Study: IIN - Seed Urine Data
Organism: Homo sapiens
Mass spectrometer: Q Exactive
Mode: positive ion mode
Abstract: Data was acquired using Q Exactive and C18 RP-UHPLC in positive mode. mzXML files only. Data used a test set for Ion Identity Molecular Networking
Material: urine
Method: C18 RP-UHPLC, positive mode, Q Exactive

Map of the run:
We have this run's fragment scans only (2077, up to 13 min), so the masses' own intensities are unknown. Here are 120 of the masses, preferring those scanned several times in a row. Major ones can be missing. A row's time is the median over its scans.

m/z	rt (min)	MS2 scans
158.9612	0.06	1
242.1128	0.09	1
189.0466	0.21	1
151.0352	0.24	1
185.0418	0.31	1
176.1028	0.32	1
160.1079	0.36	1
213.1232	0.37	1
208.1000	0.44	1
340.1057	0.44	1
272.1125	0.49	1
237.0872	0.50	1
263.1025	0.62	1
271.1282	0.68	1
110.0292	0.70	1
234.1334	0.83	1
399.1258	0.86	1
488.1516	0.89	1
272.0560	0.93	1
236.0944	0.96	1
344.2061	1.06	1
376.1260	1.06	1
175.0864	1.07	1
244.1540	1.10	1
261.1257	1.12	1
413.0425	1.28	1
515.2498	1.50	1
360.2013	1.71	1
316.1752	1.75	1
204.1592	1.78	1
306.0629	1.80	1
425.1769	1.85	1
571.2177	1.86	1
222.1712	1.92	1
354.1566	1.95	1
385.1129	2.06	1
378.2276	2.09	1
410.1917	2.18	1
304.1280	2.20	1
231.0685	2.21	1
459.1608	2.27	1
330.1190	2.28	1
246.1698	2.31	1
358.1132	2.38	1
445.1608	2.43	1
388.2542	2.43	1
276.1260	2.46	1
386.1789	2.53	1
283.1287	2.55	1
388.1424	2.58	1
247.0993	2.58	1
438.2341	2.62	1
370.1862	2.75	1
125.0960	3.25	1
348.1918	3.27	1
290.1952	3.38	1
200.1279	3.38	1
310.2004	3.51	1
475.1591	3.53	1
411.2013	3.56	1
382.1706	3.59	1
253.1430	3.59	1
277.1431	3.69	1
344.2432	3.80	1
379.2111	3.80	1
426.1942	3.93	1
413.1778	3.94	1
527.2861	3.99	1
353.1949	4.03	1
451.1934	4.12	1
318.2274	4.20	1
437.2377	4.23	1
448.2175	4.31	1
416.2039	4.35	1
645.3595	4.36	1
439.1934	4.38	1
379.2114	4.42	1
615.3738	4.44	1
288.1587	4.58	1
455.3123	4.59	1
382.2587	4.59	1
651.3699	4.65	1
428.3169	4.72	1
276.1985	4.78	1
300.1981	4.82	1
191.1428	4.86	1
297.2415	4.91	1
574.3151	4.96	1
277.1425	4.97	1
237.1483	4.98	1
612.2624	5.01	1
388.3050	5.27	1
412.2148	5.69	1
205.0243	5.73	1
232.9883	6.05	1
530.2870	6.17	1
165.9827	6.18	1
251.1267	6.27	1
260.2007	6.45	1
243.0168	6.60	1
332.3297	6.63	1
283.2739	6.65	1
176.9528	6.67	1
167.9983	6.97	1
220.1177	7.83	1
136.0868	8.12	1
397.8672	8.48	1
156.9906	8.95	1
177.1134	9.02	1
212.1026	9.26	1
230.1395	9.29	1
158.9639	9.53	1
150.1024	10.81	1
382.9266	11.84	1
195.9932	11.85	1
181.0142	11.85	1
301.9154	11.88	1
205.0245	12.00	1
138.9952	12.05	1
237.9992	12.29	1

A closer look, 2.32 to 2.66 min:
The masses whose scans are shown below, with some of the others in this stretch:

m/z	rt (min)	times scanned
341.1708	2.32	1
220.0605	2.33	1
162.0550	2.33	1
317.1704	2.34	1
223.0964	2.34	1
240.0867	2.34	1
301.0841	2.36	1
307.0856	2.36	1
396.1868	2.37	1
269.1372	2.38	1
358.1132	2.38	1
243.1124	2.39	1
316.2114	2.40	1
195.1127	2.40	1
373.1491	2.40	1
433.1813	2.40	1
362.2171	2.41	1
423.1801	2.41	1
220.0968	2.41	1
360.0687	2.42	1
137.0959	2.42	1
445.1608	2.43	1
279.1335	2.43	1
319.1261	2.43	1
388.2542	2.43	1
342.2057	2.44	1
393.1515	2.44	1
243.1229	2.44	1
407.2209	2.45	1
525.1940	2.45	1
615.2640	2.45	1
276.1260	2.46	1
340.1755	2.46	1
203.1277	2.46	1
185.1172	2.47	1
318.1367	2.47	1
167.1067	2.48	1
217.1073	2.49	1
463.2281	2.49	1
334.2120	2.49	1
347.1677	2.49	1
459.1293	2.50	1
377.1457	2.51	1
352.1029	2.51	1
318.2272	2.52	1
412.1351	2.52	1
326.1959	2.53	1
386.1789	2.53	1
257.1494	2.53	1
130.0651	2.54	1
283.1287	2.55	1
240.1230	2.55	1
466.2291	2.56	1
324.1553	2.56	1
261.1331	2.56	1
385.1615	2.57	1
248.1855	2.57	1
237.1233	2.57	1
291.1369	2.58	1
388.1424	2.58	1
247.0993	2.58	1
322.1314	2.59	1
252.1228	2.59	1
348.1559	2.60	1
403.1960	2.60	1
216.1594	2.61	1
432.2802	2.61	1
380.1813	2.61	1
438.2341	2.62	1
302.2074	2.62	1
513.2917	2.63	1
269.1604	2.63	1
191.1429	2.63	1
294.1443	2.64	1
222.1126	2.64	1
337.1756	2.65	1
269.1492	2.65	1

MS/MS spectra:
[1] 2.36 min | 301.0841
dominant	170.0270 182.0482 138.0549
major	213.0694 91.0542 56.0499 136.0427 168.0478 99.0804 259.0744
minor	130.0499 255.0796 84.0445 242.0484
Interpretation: Ion C12H17N2O5S+, likely [M+H]+ of C12H16N2O5S; structure open. Likely class: Carboxylic acids and derivatives.
Annotated peaks:
  56.0499 C3H6N+
  84.0445 C4H6NO+
  91.0542 C7H7+
  99.0804 C6H11O+
  130.0499 C5H8NO3+
  136.0427 C4H10NO2S+
  138.0549 C7H8NO2+
  168.0478 C8H10NOS+
  170.0270 C7H8NO2S+
  182.0482 C5H12NO4S+
  213.0694 C9H13N2O2S+
  242.0484 C10H12NO4S+
  255.0796 C11H15N2O3S+
  259.0744 C10H15N2O4S+

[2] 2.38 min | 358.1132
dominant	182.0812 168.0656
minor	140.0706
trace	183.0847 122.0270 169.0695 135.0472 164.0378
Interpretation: Ion C15H20NO9+, likely [M+H]+ of C15H19NO9; structure open. Likely class: Organooxygen compounds.
Annotated peaks:
  140.0706 C7H10NO2+
  168.0656 C8H10NO3+
  182.0812 C9H12NO3+

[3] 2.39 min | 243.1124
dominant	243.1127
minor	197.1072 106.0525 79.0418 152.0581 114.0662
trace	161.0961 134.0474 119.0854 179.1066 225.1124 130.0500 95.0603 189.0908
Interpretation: Composition C14H15N2O2+; not identified further.
Annotated peaks:
  79.0418 C5H5N+•
  95.0603 C5H7N2+
  106.0525 C6H6N2+•
  119.0854 C9H11+
  134.0474 C7H6N2O+•
  152.0581 C7H8N2O2+•
  161.0961 C11H13O+
  189.0908 C12H13O2+
  197.1072 C13H13N2+
  243.1127 C14H15N2O2+ precursor

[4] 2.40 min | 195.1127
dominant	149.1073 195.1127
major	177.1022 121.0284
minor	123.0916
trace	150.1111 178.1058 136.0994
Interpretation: Composition C10H15N2O2+; not identified further.
Candidates for C10H14N2O2 [M+H]+, with the chance of each:
  3-ethyl-4-(1H-imidazol-5-ylmethyl)oxolan-2-one, CCC1C(=O)OCC1Cc1cnc[nH]1, p=0.11
  Laccarin, CC(O)=C1C(O)=NC2C1=NCCC2C, p=0.07
  3-(4,5,6,7-tetrahydro-1H-benzimidazol-2-yl)propanoic acid, O=C(O)CCc1nc2c([nH]1)CCCC2, p=0.04
  not listed, p=0.78
Annotated peaks:
  121.0284 C7H5O2+
  123.0916 C7H11N2+
  149.1073 C9H13N2+
  177.1022 C10H13N2O+
  195.1127 C10H15N2O2+ precursor

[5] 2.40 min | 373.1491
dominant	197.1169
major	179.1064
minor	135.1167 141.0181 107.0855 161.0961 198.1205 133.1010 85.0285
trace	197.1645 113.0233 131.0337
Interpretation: Ion C17H25O9+, likely [M+H]+ of C17H24O9; structure open.
Candidates for C17H24O9 [M+H]+, with the chance of each:
  CC1(C)CC(OC2OC(C(=O)O)C(O)C(O)C2O)CC2(C)OC(=O)C=C12 (in silico), p=0.18
  not listed, p=0.82
Annotated peaks:
  85.0285 C4H5O2+
  107.0855 C8H11+
  133.1010 C10H13+
  135.1167 C10H15+
  141.0181 C6H5O4+
  161.0961 C11H13O+
  179.1064 C11H15O2+
  197.1169 C11H17O3+

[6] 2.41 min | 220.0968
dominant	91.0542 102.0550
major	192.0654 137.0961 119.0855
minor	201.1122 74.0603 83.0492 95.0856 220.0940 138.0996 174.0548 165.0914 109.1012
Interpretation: Composition C12H14NO3+; not identified further.
Annotated peaks:
  74.0603 C3H8NO+
  83.0492 C5H7O+
  91.0542 C7H7+
  95.0856 C7H11+
  102.0550 C4H8NO2+
  119.0855 C9H11+
  137.0961 C9H13O+
  165.0914 C10H13O2+
  174.0548 C10H8NO2+
  192.0654 C10H10NO3+

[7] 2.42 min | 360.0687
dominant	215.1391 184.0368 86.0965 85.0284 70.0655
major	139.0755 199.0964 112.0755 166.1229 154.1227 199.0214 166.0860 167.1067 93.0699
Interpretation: Ion C15H15NNaO8+, likely [M+Na]+ of C15H15NO8; structure open.
Annotated peaks:
  70.0655 C4H8N+
  85.0284 C4H5O2+
  93.0699 C7H9+
  112.0755 C6H10NO+
  139.0755 C8H11O2+
  166.0860 C9H12NO2+
  184.0368 C9H7NNaO2+
  199.0214 C6H8NaO6+

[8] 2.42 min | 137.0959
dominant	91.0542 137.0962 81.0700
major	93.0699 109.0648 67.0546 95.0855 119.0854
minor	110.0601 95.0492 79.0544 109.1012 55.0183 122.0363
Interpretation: Composition C9H13O+; not identified further. Possibly formed in the source.
Annotated peaks:
  55.0183 C3H3O+
  67.0546 C5H7+
  79.0544 C6H7+
  81.0700 C6H9+
  91.0542 C7H7+
  93.0699 C7H9+
  95.0492 C6H7O+
  95.0855 C7H11+
  109.0648 C7H9O+
  109.1012 C8H13+
  119.0854 C9H11+
  137.0962 C9H13O+ precursor

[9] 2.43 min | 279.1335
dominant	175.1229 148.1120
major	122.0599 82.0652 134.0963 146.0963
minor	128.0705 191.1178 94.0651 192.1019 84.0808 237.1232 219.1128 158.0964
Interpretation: Tentative composition C14H19N2O4+.
Annotated peaks:
  82.0652 C5H8N+
  84.0808 C5H10N+
  94.0651 C6H8N+
  122.0599 C7H8NO+
  128.0705 C6H10NO2+
  134.0963 C9H12N+
  146.0963 C10H12N+
  148.1120 C10H14N+
  158.0964 C11H12N+
  175.1229 C11H15N2+
  191.1178 C11H15N2O+
  192.1019 C11H14NO2+
  219.1128 C12H15N2O2+
  237.1232 C12H17N2O3+

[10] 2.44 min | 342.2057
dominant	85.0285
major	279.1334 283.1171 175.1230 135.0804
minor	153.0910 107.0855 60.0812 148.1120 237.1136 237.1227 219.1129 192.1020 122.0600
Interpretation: Fragments with one fitting formula: 148.1120 C10H14N+, 135.0804 C9H11O+, 122.0600 C7H8NO+, 107.0855 C8H11+, 85.0285 C4H5O2+, 60.0812 C3H10N+. Commonly read as 85.0285 (the acylcarnitine marker), though other structures fit. No formula scored well. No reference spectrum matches.

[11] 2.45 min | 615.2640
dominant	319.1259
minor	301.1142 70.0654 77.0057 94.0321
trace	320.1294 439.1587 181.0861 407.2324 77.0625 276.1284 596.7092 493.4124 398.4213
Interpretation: Ion C28H40N4NaO10+, likely [2M+Na]+ of C14H20N2O5; structure open. This ion alone may not settle the call.
Annotated peaks:
  70.0654 C4H8N+

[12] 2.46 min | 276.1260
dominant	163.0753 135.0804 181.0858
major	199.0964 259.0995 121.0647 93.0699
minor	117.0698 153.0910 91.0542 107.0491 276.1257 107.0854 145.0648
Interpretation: Ion C12H22NO4S+, likely [M+NH4]+ of C12H18O4S; structure open.
Annotated peaks:
  91.0542 C7H7+
  93.0699 C7H9+
  107.0491 C7H7O+
  107.0854 C8H11+
  117.0698 C9H9+
  121.0647 C8H9O+
  135.0804 C9H11O+
  145.0648 C10H9O+
  153.0910 C9H13O2+
  163.0753 C10H11O2+
  181.0858 C10H13O3+
  199.0964 C10H15O4+
  259.0995 C12H19O4S+
  276.1257 C12H22NO4S+ precursor

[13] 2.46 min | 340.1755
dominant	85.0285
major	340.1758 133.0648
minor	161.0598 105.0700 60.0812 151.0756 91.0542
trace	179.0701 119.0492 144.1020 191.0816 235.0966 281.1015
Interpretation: Composition C17H26NO6+; not identified further. Likely class: Fatty Acyls.
Annotated peaks:
  60.0812 C3H10N+
  85.0285 C4H5O2+
  91.0542 C7H7+
  105.0700 C8H9+
  119.0492 C8H7O+
  133.0648 C9H9O+
  144.1020 C7H14NO2+
  151.0756 C9H11O2+
  161.0598 C10H9O2+
  179.0701 C10H11O3+
  340.1758 C17H26NO6+ precursor

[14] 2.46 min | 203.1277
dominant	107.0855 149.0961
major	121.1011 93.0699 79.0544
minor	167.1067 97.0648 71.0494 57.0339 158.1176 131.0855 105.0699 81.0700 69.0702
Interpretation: Ion C10H19O4+, likely [M+H]+ of C10H18O4; structure open.
Annotated peaks:
  57.0339 C3H5O+
  69.0702 C5H9+
  71.0494 C4H7O+
  79.0544 C6H7+
  81.0700 C6H9+
  93.0699 C7H9+
  97.0648 C6H9O+
  105.0699 C8H9+
  107.0855 C8H11+
  121.1011 C9H13+
  131.0855 C10H11+
  149.0961 C10H13O+
  167.1067 C10H15O2+

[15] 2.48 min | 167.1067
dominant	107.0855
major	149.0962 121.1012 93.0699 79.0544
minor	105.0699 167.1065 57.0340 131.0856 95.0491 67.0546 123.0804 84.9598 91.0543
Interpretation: Comes out with scan 14, and the two masses fit one molecule, C10H18O4, as [M+H]+ there and [M+H-2H2O]+ here. That would make the ion C10H15O2+.
Annotated peaks:
  57.0340 C3H5O+
  67.0546 C5H7+
  79.0544 C6H7+
  91.0543 C7H7+
  93.0699 C7H9+
  95.0491 C6H7O+
  105.0699 C8H9+
  107.0855 C8H11+
  121.1012 C9H13+
  123.0804 C8H11O+
  131.0856 C10H11+
  149.0962 C10H13O+
  167.1065 C10H15O2+ precursor

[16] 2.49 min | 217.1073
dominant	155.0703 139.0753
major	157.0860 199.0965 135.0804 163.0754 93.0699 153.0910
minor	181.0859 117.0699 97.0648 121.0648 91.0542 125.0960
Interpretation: The ion is best explained as C10H17O5+.
Annotated peaks:
  91.0542 C7H7+
  93.0699 C7H9+
  97.0648 C6H9O+
  117.0699 C9H9+
  121.0648 C8H9O+
  125.0960 C8H13O+
  135.0804 C9H11O+
  139.0753 C8H11O2+
  153.0910 C9H13O2+
  155.0703 C8H11O3+
  157.0860 C8H13O3+
  163.0754 C10H11O2+
  181.0859 C10H13O3+
  199.0965 C10H15O4+

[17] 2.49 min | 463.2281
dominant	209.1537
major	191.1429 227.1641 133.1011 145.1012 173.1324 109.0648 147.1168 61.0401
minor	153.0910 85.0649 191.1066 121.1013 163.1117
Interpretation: Tentative formulas, best first: C20H35N2O10+, score 0.60. If C20H35N2O10+: assigned ions: 227.1641 C13H23O3+, 209.1537 C13H21O2+, 191.1429 C13H19O+, 191.1066 C12H15O2+, 173.1324 C13H17+, 163.1117 C11H15O+, 153.0910 C9H13O2+, 147.1168 C11H15+, 145.1012 C11H13+, 133.1011 C10H13+, 121.1013 C9H13+, 109.0648 C7H9O+, 85.0649 C5H9O+. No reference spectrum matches.

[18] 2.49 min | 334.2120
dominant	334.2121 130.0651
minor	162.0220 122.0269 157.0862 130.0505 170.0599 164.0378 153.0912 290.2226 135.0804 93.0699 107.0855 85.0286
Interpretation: Losses from the precursor: CO2 to 290.2226. Fragments with one fitting formula: 157.0862 C8H13O3+, 135.0804 C9H11O+, 130.0651 C9H8N+, 130.0505 C5H8NO3+, 107.0855 C8H11+, 93.0699 C7H9+, 85.0286 C4H5O2+. Commonly read as 130.0651 (indole methylene), though other structures fit. Tentative formulas, best first: C18H28N3O3+, score 0.32. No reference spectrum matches.

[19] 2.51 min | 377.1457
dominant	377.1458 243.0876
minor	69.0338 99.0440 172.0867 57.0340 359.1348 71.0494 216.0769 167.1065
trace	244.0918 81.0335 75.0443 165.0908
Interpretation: Putatively Riboflavin (C17H20N4O6, [M+H]+): Cc1cc2nc3c(O)nc(=O)nc-3n(CC(O)C(O)C(O)CO)c2cc1C.
Annotated peaks:
  57.0340 C3H5O+
  69.0338 C4H5O+
  71.0494 C4H7O+
  75.0443 C3H7O2+
  81.0335 C5H5O+
  99.0440 C5H7O2+
  172.0867 C10H10N3+
  216.0769 C11H10N3O2+
  243.0876 C12H11N4O2+ from *n1c2nc(=O)nc(O)c-2nc2cc(C)c(C)cc21
  359.1348 C17H19N4O5+
  377.1458 C17H21N4O6+ precursor

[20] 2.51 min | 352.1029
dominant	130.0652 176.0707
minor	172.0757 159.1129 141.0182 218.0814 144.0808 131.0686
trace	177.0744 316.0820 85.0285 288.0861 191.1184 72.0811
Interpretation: Ion C16H18NO8+, likely [M+H]+ of C16H17NO8; structure open.
Candidates for C16H17NO8 [M+H]+, with the chance of each:
  O=C(O)Cc1cn(C2OC(C(=O)O)C(O)C(O)C2O)c2ccccc12 (in silico), p=0.19
  Indolylacetylglucuronide, O=C(Cc1c[nH]c2ccccc12)OC1OC(C(=O)O)C(O)C(O)C1O, p=0.04
  not listed, p=0.77
Annotated peaks:
  130.0652 C9H8N+
  141.0182 C6H5O4+
  144.0808 C10H10N+
  172.0757 C11H10NO+
  176.0707 C10H10NO2+
  218.0814 C12H12NO3+

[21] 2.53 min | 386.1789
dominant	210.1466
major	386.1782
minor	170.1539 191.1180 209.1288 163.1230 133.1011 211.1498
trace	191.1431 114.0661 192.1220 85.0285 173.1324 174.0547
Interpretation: Tentative composition C16H29NNaO8+.
Annotated peaks:
  133.1011 C10H13+
  170.1539 C10H20NO+
  191.1431 C13H19O+
  210.1466 C10H21NNaO2+
  386.1782 C16H29NNaO8+ precursor

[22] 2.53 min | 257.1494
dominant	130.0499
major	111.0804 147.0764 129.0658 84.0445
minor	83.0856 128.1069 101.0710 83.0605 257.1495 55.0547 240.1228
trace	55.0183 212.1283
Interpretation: Ion C12H21N2O4+, likely [M+H]+ of C12H20N2O4; structure open. Likely class: Carboxylic acids and derivatives.
Candidates for C12H20N2O4 [M+H]+, with the chance of each:
  N(2)-[(2E)-3-methylhex-2-enoyl]-glutamine, CCCC(C)=CC(=O)NC(CCC(N)=O)C(=O)O, p=0.17
  5-amino-2-(hept-2-enoylamino)-5-oxopentanoic acid, CCCCC=CC(=O)NC(CCC(N)=O)C(=O)O (in silico), p=0.06
  not listed, p=0.77
Annotated peaks:
  55.0183 C3H3O+
  55.0547 C4H7+
  83.0605 C4H7N2+
  83.0856 C6H11+
  84.0445 C4H6NO+
  101.0710 C4H9N2O+
  111.0804 C7H11O+
  128.1069 C7H14NO+
  129.0658 C5H9N2O2+
  130.0499 C5H8NO3+
  147.0764 C5H11N2O3+
  240.1228 C12H18NO4+
  257.1495 C12H21N2O4+ precursor

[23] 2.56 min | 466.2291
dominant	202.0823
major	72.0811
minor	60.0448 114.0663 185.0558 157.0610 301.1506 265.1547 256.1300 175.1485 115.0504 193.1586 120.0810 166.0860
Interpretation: Ion C21H32N5O7+, likely [M+H]+ of C21H31N5O7; structure open.
Candidates for C21H31N5O7 [M+H]+, with the chance of each:
  CC(C)C(NC(=O)C(CC(N)=O)NC(=O)C(N)CO)C(=O)NC(Cc1ccccc1)C(=O)O (in silico), p=0.22
  not listed, p=0.78
Annotated peaks:
  60.0448 C2H6NO+
  72.0811 C4H10N+
  114.0663 C4H8N3O+
  115.0504 C4H7N2O2+
  120.0810 C8H10N+
  157.0610 C6H9N2O3+
  166.0860 C9H12NO2+
  175.1485 C13H19+
  185.0558 C7H9N2O4+
  193.1586 C13H21O+
  202.0823 C7H12N3O4+
  256.1300 C11H18N3O4+
  265.1547 C14H21N2O3+
  301.1506 C12H21N4O5+

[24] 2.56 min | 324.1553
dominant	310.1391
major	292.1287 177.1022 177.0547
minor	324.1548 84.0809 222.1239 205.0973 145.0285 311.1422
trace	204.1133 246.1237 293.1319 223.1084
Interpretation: Tentative composition C15H22N3O5+.
Annotated peaks:
  84.0809 C5H10N+
  145.0285 C9H5O2+
  177.0547 C10H9O3+
  177.1022 C10H13N2O+
  204.1133 C11H14N3O+
  205.0973 C11H13N2O2+
  222.1239 C11H16N3O2+
  292.1287 C14H18N3O4+
  310.1391 C14H20N3O5+
  324.1548 C15H22N3O5+ precursor

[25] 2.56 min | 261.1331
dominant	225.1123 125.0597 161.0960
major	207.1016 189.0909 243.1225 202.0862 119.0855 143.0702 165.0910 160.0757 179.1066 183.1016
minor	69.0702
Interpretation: Ion C12H21O6+, likely [M+H]+ of C12H20O6; structure open.
Annotated peaks:
  69.0702 C5H9+
  119.0855 C9H11+
  125.0597 C7H9O2+
  143.0702 C7H11O3+
  161.0960 C11H13O+
  165.0910 C10H13O2+
  179.1066 C11H15O2+
  183.1016 C10H15O3+
  189.0909 C12H13O2+
  207.1016 C12H15O3+
  225.1123 C12H17O4+
  243.1225 C12H19O5+

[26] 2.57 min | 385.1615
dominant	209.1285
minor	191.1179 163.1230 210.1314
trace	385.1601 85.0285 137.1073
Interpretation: Losses from the precursor: C6H8O6 to 209.1285. Fragments with one fitting formula: 163.1230 C10H15N2+. Tentative formulas, best first: C18H21N6O4+, score 0.47; C18H29N2O3S2+, score 0.08. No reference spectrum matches.

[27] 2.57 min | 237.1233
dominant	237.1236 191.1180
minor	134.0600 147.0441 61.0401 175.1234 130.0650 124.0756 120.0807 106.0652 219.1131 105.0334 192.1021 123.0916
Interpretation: Ion C12H17N2O3+, likely [M+H]+ of C12H16N2O3; structure open.
Annotated peaks:
  105.0334 C7H5O+
  106.0652 C7H8N+
  120.0807 C8H10N+
  123.0916 C7H11N2+
  124.0756 C7H10NO+
  130.0650 C9H8N+
  134.0600 C8H8NO+
  147.0441 C9H7O2+
  175.1234 C11H15N2+
  191.1180 C11H15N2O+
  192.1021 C11H14NO2+
  219.1131 C12H15N2O2+
  237.1236 C12H17N2O3+ precursor

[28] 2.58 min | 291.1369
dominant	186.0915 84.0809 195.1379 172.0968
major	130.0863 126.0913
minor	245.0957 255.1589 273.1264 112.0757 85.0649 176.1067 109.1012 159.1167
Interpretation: Losses from the precursor: H2O to 273.1264, C2H6O to 245.0957. Tentative formulas, best first: C12H23N2O4S+, score 0.88. The first would be C12H22N2O4S as [M+H]+. If C12H23N2O4S+: peaks explained: 273.1264 C12H21N2O3S+, 245.0957 C10H17N2O3S+, 195.1379 C12H19O2+, 186.0915 C12H12NO+, 176.1067 C11H14NO+, 172.0968 C8H14NO3+, 159.1167 C12H15+, 130.0863 C6H12NO2+, 126.0913 C7H12NO+, 112.0757 C6H10NO+, 109.1012 C8H13+, 85.0649 C5H9O+, 84.0809 C5H10N+. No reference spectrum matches.

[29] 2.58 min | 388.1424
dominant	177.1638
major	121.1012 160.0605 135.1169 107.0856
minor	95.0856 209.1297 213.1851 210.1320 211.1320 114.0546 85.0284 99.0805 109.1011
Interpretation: Ion C17H26NO7S+, likely [M+H]+ of C17H25NO7S; structure open. A better scan would help confirm this.
Annotated peaks:
  85.0284 C4H5O2+
  95.0856 C7H11+
  99.0805 C6H11O+
  107.0856 C8H11+
  109.1011 C8H13+
  114.0546 C5H8NO2+
  121.1012 C9H13+
  135.1169 C10H15+
  160.0605 C6H10NO4+
  177.1638 C13H21+
  210.1320 C12H20NS+
  211.1320 C12H19O3+

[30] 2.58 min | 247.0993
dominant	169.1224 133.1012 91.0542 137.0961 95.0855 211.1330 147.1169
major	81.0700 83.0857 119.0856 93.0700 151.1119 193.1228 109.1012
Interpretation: Fragments with one fitting formula: 169.1224 C10H17O2+, 151.1119 C10H15O+, 137.0961 C9H13O+, 133.1012 C10H13+, 119.0856 C9H11+, 109.1012 C8H13+, 95.0855 C7H11+, 93.0700 C7H9+, 91.0542 C7H7+, 83.0857 C6H11+, 81.0700 C6H9+. Commonly read as 91.0542 (benzyl or tropylium), though other structures fit. No formula scored well. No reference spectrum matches.

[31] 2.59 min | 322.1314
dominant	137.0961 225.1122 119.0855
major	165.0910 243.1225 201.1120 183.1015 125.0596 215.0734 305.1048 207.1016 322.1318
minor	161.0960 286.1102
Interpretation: Ion C13H24NO6S+, likely [M+H]+ of C13H23NO6S; structure open.
Candidates for C13H23NO6S [M+H]+, with the chance of each:
  NC(CSC(CCCCCCC(=O)O)CC(=O)O)C(=O)O (in silico), p=0.11
  not listed, p=0.89
Annotated peaks:
  119.0855 C9H11+
  125.0596 C7H9O2+
  137.0961 C9H13O+
  161.0960 C11H13O+
  165.0910 C10H13O2+
  183.1015 C10H15O3+
  201.1120 C10H17O4+
  207.1016 C12H15O3+
  215.0734 C10H15O3S+
  225.1122 C12H17O4+
  243.1225 C12H19O5+
  286.1102 C13H20NO4S+
  305.1048 C13H21O6S+
  322.1318 C13H24NO6S+ precursor

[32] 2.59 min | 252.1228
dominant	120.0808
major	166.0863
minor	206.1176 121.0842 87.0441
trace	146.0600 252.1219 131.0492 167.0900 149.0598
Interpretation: Ion C13H18NO4+, likely [M+H]+ of C13H17NO4; structure open. Likely class: Carboxylic acids and derivatives.
Annotated peaks:
  87.0441 C4H7O2+
  120.0808 C8H10N+
  166.0863 C9H12NO2+
  206.1176 C12H16NO2+
  252.1219 C13H18NO4+ precursor

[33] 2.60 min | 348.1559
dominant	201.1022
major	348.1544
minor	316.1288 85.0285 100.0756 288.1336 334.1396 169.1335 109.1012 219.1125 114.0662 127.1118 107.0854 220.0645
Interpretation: Fragments with one fitting formula: 169.1335 C9H17N2O+, 127.1118 C8H15O+, 114.0662 C4H8N3O+, 109.1012 C8H13+, 107.0854 C8H11+, 100.0756 C5H10NO+, 85.0285 C4H5O2+. Tentative formulas, best first: C17H22N3O5+, score 0.15. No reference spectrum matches.

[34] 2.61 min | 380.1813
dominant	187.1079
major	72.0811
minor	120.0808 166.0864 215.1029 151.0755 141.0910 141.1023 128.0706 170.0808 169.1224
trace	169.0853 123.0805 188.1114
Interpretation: [M+H]+ of C18H25N3O6; a weak lead is Asp-Val-Phe, CC(C)C(NC(=O)C(N)CC(=O)O)C(=O)NC(Cc1ccccc1)C(=O)O or something close to it.
Candidates for C18H25N3O6 [M+H]+, with the chance of each:
  Asp-Val-Phe, CC(C)C(NC(=O)C(N)CC(=O)O)C(=O)NC(Cc1ccccc1)C(=O)O, p=0.29
  not listed, p=0.71
Annotated peaks:
  72.0811 C4H10N+
  120.0808 C8H10N+
  123.0805 C8H11O+
  128.0706 C6H10NO2+
  141.0910 C8H13O2+
  141.1023 C7H13N2O+
  151.0755 C9H11O2+
  166.0864 C9H12NO2+
  169.0853 C9H13O3+
  169.1224 C10H17O2+
  170.0808 C8H12NO3+
  187.1079 C8H15N2O3+
  215.1029 C9H15N2O4+

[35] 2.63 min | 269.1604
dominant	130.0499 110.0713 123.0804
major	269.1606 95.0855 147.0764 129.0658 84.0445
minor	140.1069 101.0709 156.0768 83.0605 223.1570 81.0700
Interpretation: Ion C12H21N4O3+, likely [M+H]+ of C12H20N4O3; structure open. A better scan would help confirm this.
Annotated peaks:
  81.0700 C6H9+
  83.0605 C4H7N2+
  84.0445 C4H6NO+
  95.0855 C7H11+
  101.0709 C4H9N2O+
  110.0713 C5H8N3+
  123.0804 C8H11O+
  129.0658 C5H9N2O2+
  130.0499 C5H8NO3+
  140.1069 C8H14NO+
  147.0764 C5H11N2O3+
  156.0768 C6H10N3O2+
  269.1606 C12H21N4O3+ precursor

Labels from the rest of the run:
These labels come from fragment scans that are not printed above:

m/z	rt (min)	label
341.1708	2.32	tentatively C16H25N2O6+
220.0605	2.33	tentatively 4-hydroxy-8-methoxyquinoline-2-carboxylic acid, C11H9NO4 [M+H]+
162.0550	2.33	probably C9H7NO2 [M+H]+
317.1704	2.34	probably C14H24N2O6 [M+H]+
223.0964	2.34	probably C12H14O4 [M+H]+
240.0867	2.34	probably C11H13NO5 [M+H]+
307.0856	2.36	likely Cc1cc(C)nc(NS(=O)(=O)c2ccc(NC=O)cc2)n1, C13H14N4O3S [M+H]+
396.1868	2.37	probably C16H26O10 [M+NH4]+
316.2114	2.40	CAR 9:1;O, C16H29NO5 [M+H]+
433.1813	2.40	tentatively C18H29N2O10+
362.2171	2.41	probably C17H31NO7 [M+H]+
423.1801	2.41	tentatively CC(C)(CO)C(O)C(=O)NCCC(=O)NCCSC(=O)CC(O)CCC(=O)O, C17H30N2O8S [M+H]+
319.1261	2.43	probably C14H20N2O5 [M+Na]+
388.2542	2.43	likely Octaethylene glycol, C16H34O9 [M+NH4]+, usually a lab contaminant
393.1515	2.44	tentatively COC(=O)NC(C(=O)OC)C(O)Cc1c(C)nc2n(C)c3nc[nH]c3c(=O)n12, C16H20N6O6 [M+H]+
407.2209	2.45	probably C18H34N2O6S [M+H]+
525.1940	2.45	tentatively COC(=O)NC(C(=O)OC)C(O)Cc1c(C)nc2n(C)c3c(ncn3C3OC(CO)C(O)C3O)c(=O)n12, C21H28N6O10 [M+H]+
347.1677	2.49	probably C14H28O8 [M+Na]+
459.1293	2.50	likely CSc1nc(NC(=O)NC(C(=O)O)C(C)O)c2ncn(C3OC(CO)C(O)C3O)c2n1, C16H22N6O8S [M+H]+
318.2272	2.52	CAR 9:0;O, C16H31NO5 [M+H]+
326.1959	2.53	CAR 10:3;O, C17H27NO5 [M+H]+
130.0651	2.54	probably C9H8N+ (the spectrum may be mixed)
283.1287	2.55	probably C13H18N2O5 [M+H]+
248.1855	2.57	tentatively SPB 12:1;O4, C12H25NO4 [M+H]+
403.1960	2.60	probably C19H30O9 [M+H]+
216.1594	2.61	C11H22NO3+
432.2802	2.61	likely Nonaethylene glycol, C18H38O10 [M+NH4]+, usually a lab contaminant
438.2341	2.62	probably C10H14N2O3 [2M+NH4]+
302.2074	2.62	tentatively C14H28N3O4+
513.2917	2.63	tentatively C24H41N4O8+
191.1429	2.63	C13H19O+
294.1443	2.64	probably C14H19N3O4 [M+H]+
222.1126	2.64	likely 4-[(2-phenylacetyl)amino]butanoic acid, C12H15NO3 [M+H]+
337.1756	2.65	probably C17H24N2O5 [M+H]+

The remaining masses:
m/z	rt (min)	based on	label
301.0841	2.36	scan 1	probably C12H16N2O5S [M+H]+
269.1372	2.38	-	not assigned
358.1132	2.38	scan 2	probably C15H19NO9 [M+H]+
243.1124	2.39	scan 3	C14H15N2O2+
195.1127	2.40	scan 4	C10H15N2O2+
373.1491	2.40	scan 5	probably C17H24O9 [M+H]+
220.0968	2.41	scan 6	C12H14NO3+
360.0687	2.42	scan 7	probably C15H15NO8 [M+Na]+
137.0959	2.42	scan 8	C9H13O+
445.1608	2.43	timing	probably [M+Na]+ of the molecule that gives 423.1801 (C17H30N2O8S)
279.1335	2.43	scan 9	tentatively C14H19N2O4+
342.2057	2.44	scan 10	not assigned
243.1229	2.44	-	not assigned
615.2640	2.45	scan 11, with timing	probably [2M+Na]+ of the molecule that gives 319.1261 (C14H20N2O5)
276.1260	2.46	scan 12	probably C12H18O4S [M+NH4]+
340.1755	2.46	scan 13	C17H26NO6+
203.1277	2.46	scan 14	probably C10H18O4 [M+H]+
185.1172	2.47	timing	probably [M+H-H2O]+ of the molecule that gives 203.1277 (C10H18O4)
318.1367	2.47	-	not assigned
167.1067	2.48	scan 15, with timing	probably [M+H-2H2O]+ of the molecule that gives 203.1277 (C10H18O4)
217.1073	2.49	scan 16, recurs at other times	C10H17O5+ (perhaps background, or a peak's tail)
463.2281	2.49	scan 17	not assigned
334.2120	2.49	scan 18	not assigned
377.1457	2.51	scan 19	putatively Riboflavin, C17H20N4O6 [M+H]+
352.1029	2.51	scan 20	probably C16H17NO8 [M+H]+
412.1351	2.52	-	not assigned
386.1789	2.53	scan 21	tentatively C16H29NNaO8+
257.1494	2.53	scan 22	probably C12H20N2O4 [M+H]+
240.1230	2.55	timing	probably [M+H-NH3]+ of the molecule that gives 257.1494 (C12H20N2O4)
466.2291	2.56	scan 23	probably C21H31N5O7 [M+H]+
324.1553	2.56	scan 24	tentatively C15H22N3O5+
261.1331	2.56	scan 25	probably C12H20O6 [M+H]+
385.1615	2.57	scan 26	not assigned
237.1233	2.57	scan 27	probably C12H16N2O3 [M+H]+
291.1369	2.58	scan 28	not assigned
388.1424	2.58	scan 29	probably C17H25NO7S [M+H]+
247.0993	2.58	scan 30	not assigned
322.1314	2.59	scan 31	probably C13H23NO6S [M+H]+
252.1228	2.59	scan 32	probably C13H17NO4 [M+H]+
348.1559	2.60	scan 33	not assigned
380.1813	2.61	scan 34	tentatively Asp-Val-Phe or an isomer, C18H25N3O6 [M+H]+
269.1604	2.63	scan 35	probably C12H20N4O3 [M+H]+
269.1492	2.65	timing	probably [M+NH4]+ of the molecule that gives 252.1228 (C13H17NO4)

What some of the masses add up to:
- At 2.41 min, 2 masses probably come from one molecule, tentatively CC(C)(CO)C(O)C(=O)NCCC(=O)NCCSC(=O)CC(O)CCC(=O)O (C17H30N2O8S): 423.1801 [M+H]+ and 445.1608 [M+Na]+.
- At 2.43 min, 2 masses probably come from one molecule, C14H20N2O5: 319.1261 [M+Na]+ and 615.2640 [2M+Na]+.
- At 2.46 min, 3 masses probably come from one molecule, C10H18O4: 203.1277 [M+H]+, 185.1172 [M+H-H2O]+ and 167.1067 [M+H-2H2O]+.
- At 2.53 min, 2 masses probably come from one molecule, C12H20N2O4: 257.1494 [M+H]+ and 240.1230 [M+H-NH3]+.
- At 2.59 min, 2 masses probably come from one molecule, C13H17NO4: 252.1228 [M+H]+ and 269.1492 [M+NH4]+.